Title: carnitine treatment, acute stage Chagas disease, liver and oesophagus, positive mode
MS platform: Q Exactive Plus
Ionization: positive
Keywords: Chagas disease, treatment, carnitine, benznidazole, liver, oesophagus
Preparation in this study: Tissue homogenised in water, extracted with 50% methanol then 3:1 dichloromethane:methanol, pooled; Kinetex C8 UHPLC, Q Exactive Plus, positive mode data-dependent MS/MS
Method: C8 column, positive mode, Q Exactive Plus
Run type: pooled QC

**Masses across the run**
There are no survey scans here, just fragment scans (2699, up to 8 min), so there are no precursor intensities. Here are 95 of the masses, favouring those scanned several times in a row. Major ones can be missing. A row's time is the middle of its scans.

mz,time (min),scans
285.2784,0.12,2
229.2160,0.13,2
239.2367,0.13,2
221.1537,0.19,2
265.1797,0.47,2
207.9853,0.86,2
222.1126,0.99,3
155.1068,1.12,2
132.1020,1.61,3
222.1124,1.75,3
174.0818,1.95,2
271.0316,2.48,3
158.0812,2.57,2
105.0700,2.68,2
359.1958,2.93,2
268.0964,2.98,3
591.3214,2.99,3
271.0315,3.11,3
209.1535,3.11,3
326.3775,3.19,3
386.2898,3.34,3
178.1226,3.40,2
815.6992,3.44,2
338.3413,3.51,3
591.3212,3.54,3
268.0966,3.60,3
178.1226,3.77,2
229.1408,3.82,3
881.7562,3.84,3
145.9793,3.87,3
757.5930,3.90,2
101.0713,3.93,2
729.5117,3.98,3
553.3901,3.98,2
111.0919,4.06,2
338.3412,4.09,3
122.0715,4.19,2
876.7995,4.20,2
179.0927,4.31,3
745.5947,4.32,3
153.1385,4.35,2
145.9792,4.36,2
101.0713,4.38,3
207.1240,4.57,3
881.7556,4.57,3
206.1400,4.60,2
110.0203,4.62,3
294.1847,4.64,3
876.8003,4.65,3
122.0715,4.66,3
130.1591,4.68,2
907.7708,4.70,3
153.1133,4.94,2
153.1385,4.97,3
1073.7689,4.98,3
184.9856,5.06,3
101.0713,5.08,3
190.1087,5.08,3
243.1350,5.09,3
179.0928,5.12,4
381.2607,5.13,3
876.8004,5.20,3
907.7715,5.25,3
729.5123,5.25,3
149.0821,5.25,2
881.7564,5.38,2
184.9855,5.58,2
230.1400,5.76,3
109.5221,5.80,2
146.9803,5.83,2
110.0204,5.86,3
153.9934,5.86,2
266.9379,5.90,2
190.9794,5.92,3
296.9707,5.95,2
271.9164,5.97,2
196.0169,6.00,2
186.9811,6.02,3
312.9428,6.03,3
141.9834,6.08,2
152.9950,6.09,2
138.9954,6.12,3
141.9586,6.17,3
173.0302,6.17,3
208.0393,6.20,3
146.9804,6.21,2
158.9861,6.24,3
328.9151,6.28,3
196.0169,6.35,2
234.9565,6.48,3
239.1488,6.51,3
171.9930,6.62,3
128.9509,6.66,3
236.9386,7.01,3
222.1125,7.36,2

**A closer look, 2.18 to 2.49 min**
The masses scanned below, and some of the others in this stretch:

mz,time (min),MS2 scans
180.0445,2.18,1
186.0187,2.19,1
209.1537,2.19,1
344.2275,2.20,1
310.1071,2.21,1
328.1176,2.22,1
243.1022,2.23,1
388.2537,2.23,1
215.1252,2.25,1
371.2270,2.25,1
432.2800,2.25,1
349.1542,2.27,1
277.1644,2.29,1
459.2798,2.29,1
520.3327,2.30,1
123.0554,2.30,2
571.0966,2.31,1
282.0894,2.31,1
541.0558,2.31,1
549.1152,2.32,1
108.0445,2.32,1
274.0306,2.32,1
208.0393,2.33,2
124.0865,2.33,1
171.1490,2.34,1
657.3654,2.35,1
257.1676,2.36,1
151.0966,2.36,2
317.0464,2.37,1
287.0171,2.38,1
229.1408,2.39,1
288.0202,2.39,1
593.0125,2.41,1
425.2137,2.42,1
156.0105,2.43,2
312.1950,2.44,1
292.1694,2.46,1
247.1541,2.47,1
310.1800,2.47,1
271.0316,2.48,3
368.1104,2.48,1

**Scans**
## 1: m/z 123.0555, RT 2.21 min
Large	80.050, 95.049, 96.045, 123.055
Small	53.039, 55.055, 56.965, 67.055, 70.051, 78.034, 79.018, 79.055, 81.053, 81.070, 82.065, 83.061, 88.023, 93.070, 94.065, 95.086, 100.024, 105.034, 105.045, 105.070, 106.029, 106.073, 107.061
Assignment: Composition C6H7N2O+; not identified further.

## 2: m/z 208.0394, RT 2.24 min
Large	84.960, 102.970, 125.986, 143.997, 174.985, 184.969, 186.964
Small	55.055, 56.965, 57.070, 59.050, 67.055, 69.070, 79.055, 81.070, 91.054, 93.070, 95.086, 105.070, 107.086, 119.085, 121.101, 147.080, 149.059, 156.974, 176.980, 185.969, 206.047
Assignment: Probably not a sample metabolite as such: calcium adduct ion, CaC7H10N3O2+. Confidence 0.66.

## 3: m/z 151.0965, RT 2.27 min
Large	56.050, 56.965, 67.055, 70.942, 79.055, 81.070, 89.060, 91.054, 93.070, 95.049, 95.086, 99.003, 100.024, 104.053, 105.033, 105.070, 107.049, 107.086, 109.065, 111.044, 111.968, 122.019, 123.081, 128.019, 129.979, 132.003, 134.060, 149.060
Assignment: Best ion formula, uncertain: C6H15O4+. A better scan would help confirm this. Much of the strong signal is not assigned to this ion.

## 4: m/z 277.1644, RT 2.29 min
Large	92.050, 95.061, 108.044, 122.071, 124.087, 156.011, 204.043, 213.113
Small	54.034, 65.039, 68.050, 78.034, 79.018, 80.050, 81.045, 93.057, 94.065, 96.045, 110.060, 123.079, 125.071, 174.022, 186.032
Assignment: Composition C13H25O6+; not identified further. A better scan would help confirm this. Much of the strong signal is not assigned to this ion.

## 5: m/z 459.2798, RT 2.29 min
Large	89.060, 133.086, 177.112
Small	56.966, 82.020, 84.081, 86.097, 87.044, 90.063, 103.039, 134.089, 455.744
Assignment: Best structure, with high confidence: decaethylene glycol, OCCOCCOCCOCCOCCOCCOCCOCCOCCOCCO (C20H42O11, [M+H]+). Confidence 0.91. Likely class: Organooxygen compounds.
Peak assignments:
  87.044: C4H7O2+
  89.060: C4H9O2+ (piece *CCOCCO)
  103.039: C4H7O3+
  133.086: C6H13O3+ (piece *CCOCCOCCO)
  177.112: C8H17O4+ (piece *CCOCCOCCOCCO)
Candidates for C20H42O11 [M+H]+, with the chance of each:
  decaethylene glycol, OCCOCCOCCOCCOCCOCCOCCOCCOCCOCCO 91%
  other 9%

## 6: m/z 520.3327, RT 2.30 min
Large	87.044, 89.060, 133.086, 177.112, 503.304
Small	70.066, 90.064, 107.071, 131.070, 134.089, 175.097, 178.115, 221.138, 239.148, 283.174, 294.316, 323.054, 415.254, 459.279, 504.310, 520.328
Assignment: [M+NH4]+, C22H46O12, OCCOCCOCCOCCOCCOCCOCCOCCOCCOCCOCCO, undecaethylene glycol [level 2] Stereochemistry is not determined. Compound class: Organic oxygen compounds / Organooxygen compounds.
Peak assignments:
  87.044: C4H7O2+
  89.060: C4H9O2+ (piece *CCOCCO)
  131.070: C6H11O3+
  133.086: C6H13O3+ (piece *CCOCCOCCO)
  175.097: C8H15O4+
  177.112: C8H17O4+ (piece *CCOCCOCCOCCO)
  221.138: C10H21O5+ (piece *CCOCCOCCOCCOCCO)
  503.304: C22H47O12+ (NH3 lost)
  520.328: C22H50NO12+ (precursor)

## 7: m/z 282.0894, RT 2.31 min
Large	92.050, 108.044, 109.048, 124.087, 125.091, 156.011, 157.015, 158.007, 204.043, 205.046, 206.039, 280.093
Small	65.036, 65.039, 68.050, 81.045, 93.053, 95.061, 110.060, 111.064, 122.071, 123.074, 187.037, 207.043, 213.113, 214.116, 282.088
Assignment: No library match. No formula scored well. Precursor loses C6H6 to 204.043. By mass alone: 124.087 C6H10N3+, 122.071 C6H8N3+, 110.060 C6H8NO+, 108.044 C6H6NO+, 95.061 C5H7N2+, 92.050 C6H6N+, 68.050 C4H6N+, 65.039 C5H5+.

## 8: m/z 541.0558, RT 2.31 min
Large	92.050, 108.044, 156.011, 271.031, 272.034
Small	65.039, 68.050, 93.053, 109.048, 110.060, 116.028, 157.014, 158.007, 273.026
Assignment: The ion at 271.031 would be the monomer if this is a proton-bound dimer. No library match. No formula scored well. By mass alone: 110.060 C6H8NO+, 108.044 C6H6NO+, 92.050 C6H6N+, 68.050 C4H6N+, 65.039 C5H5+.

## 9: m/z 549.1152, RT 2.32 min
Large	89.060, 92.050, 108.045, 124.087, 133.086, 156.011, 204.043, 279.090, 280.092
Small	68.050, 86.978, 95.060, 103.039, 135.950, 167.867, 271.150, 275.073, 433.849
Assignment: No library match. No formula scored well. By mass alone: 124.087 C6H10N3+, 108.045 C6H6NO+, 92.050 C6H6N+, 89.060 C4H9O2+, 68.050 C4H6N+. Often a marker: 89.060 (polyethylene glycol unit); isomers are possible.

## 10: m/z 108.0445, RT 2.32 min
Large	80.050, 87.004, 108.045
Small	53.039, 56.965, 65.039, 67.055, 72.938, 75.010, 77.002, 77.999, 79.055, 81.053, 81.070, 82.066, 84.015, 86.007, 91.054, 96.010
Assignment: Composition C6H6NO+; not identified further. May be an in-source fragment.

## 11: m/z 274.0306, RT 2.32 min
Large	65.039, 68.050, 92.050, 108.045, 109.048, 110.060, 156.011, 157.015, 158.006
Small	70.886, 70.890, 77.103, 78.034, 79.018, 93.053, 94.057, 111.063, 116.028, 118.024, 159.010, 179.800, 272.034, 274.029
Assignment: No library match. No formula scored well. By mass alone: 108.045 C6H6NO+, 92.050 C6H6N+, 68.050 C4H6N+, 65.039 C5H5+.

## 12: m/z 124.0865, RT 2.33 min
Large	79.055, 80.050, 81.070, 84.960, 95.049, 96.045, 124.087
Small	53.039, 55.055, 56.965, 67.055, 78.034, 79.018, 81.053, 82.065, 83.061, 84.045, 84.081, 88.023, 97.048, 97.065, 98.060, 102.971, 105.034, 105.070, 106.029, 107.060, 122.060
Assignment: C6H10N3+; most likely C6H9N3 as [M+H]+. No structure assigned.

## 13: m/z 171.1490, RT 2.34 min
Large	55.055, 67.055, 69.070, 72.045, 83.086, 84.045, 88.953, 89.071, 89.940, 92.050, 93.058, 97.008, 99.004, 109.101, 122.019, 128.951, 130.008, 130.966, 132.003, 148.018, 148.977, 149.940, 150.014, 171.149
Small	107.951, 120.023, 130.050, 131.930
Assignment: C9H19N2O+; most likely C9H18N2O as [M+H]+. No structure assigned.

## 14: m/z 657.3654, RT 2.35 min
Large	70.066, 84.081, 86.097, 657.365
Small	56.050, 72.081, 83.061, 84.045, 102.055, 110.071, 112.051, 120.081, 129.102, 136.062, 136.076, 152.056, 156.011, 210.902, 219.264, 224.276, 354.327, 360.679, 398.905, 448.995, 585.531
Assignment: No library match. No formula scored well. By mass alone: 136.076 C8H10NO+, 136.062 C5H6N5+, 129.102 C6H13N2O+, 120.081 C8H10N+, 112.051 C4H6N3O+, 110.071 C5H8N3+, 102.055 C4H8NO2+, 86.097 C5H12N+, 84.081 C5H10N+, 84.045 C4H6NO+, 83.061 C4H7N2+, 72.081 C4H10N+, 70.066 C4H8N+, 56.050 C3H6N+. Often a marker: 136.076 (tyrosine immonium), 136.062 (protonated adenine), 120.081 (phenylalanine immonium); isomers are possible.

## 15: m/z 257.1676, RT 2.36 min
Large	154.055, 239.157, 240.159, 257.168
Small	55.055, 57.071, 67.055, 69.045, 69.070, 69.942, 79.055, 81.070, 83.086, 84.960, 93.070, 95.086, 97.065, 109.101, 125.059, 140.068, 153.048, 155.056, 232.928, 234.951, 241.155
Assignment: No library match. Tentative formulas, best first: C13H25N2OS+, score 0.82. Top candidate: [M+H]+ of C13H24N2OS. Precursor loses H2O to 239.157.

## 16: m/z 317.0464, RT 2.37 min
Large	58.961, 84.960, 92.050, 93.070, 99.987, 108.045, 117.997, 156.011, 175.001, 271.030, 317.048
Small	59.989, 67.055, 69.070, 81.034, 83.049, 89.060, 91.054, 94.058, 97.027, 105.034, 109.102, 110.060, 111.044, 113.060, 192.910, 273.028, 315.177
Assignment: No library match. No formula scored well. By mass alone: 113.060 C6H9O2+, 111.044 C6H7O2+, 110.060 C6H8NO+, 109.102 C8H13+, 108.045 C6H6NO+, 93.070 C7H9+, 92.050 C6H6N+, 91.054 C7H7+, 89.060 C4H9O2+, 83.049 C5H7O+, 81.034 C5H5O+, 69.070 C5H9+, 67.055 C5H7+.

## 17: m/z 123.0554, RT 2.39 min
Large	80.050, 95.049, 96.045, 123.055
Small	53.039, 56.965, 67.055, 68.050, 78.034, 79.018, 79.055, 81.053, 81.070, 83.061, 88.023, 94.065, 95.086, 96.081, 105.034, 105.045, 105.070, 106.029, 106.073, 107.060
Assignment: Tentatively Nicotinamide, NC(=O)c1cccnc1 or a related isomer (C6H6N2O, [M+H]+). Confidence 0.67. Likely class: Pyridines and derivatives.
Peak assignments:
  53.039: C4H5+ (C2H2N2O lost)
  67.055: C5H7+ (CN2O lost)
  68.050: C4H6N+ (C2HNO lost)
  78.034: C5H4N+ (CH3NO lost)
  79.018: C5H3O+ (CH4N2 lost)
  80.050: C5H6N+ (HNCO lost)
  96.045: C5H6NO+ (HCN lost)
  105.045: C6H5N2+ (H2O lost)
  106.029: C6H4NO+ (NH3 lost)
  123.055: C6H7N2O+ (precursor)
Candidates for C6H6N2O [M+H]+, with the chance of each:
  Nicotinamide, NC(=O)c1cccnc1 44%
  other 56%

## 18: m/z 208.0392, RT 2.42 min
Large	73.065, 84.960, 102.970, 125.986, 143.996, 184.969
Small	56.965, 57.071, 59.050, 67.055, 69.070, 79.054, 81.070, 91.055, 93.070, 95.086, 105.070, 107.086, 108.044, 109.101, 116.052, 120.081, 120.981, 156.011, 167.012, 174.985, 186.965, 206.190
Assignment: Probably not a sample metabolite as such: calcium adduct ion, CaC7H10N3O2+. Confidence 0.66.

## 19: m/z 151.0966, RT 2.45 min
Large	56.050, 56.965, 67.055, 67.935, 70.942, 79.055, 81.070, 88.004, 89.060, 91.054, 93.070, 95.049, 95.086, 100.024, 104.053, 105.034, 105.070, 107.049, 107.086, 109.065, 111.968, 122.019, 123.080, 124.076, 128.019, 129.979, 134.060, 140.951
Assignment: Best ion formula, uncertain: C6H15O4+. A better scan would help confirm this. Much of the strong signal is not assigned to this ion.

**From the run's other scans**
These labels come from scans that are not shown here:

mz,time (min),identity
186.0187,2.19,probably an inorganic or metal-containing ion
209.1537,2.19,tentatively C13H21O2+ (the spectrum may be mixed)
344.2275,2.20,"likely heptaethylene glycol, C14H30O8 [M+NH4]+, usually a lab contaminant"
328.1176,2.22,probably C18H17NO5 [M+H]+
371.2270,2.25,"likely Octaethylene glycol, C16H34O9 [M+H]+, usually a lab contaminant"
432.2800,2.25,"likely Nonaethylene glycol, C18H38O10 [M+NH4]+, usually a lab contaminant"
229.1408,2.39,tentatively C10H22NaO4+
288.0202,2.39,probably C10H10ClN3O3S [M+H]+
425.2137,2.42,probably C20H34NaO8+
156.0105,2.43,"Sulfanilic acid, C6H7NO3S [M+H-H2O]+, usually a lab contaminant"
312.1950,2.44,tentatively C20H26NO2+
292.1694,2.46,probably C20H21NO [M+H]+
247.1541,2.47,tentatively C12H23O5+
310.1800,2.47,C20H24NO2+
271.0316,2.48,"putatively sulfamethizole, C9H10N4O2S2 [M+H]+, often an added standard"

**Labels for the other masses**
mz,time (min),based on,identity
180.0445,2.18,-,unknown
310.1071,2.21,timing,probably [M+H-H2O]+ of the molecule that gives 328.1176 (C18H17NO5)
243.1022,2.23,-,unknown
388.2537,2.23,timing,"probably [M+NH4]+ of the molecule that gives 371.2270 (likely Octaethylene glycol), usually a lab contaminant"
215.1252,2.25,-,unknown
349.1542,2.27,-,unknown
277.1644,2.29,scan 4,probably C13H25O6+ (the spectrum may be mixed)
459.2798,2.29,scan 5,"decaethylene glycol, C20H42O11 [M+H]+, usually a lab contaminant"
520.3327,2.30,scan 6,"putatively undecaethylene glycol, C22H46O12 [M+NH4]+, usually a lab contaminant"
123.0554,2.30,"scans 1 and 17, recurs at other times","tentatively Nicotinamide or an isomer, C6H6N2O [M+H]+ (perhaps background, or a peak's tail)"
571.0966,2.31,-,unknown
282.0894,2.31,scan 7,unknown
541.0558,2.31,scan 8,unknown
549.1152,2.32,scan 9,unknown
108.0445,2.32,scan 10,probably C6H6NO+
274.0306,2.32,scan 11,unknown
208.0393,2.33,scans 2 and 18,probably a calcium adduct ion
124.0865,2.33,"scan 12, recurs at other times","probably C6H9N3 [M+H]+ (perhaps background, or a peak's tail)"
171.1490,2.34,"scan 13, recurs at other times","probably C9H18N2O [M+H]+ (perhaps background, or a peak's tail)"
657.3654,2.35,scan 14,unknown
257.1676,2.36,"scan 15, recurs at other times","unknown (perhaps background, or a peak's tail)"
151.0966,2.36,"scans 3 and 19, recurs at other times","tentatively C6H15O4+ (the spectrum may be mixed) (perhaps background, or a peak's tail)"
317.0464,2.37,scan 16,unknown
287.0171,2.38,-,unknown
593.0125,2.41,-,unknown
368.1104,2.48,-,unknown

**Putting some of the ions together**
- At 2.22 min, 2 masses probably come from one molecule, C18H17NO5: 328.1176 [M+H]+ and 310.1071 [M+H-H2O]+.
- At 2.25 min, 2 masses probably come from one molecule, likely Octaethylene glycol (C16H34O9), usually a lab contaminant: 371.2270 [M+H]+ and 388.2537 [M+NH4]+.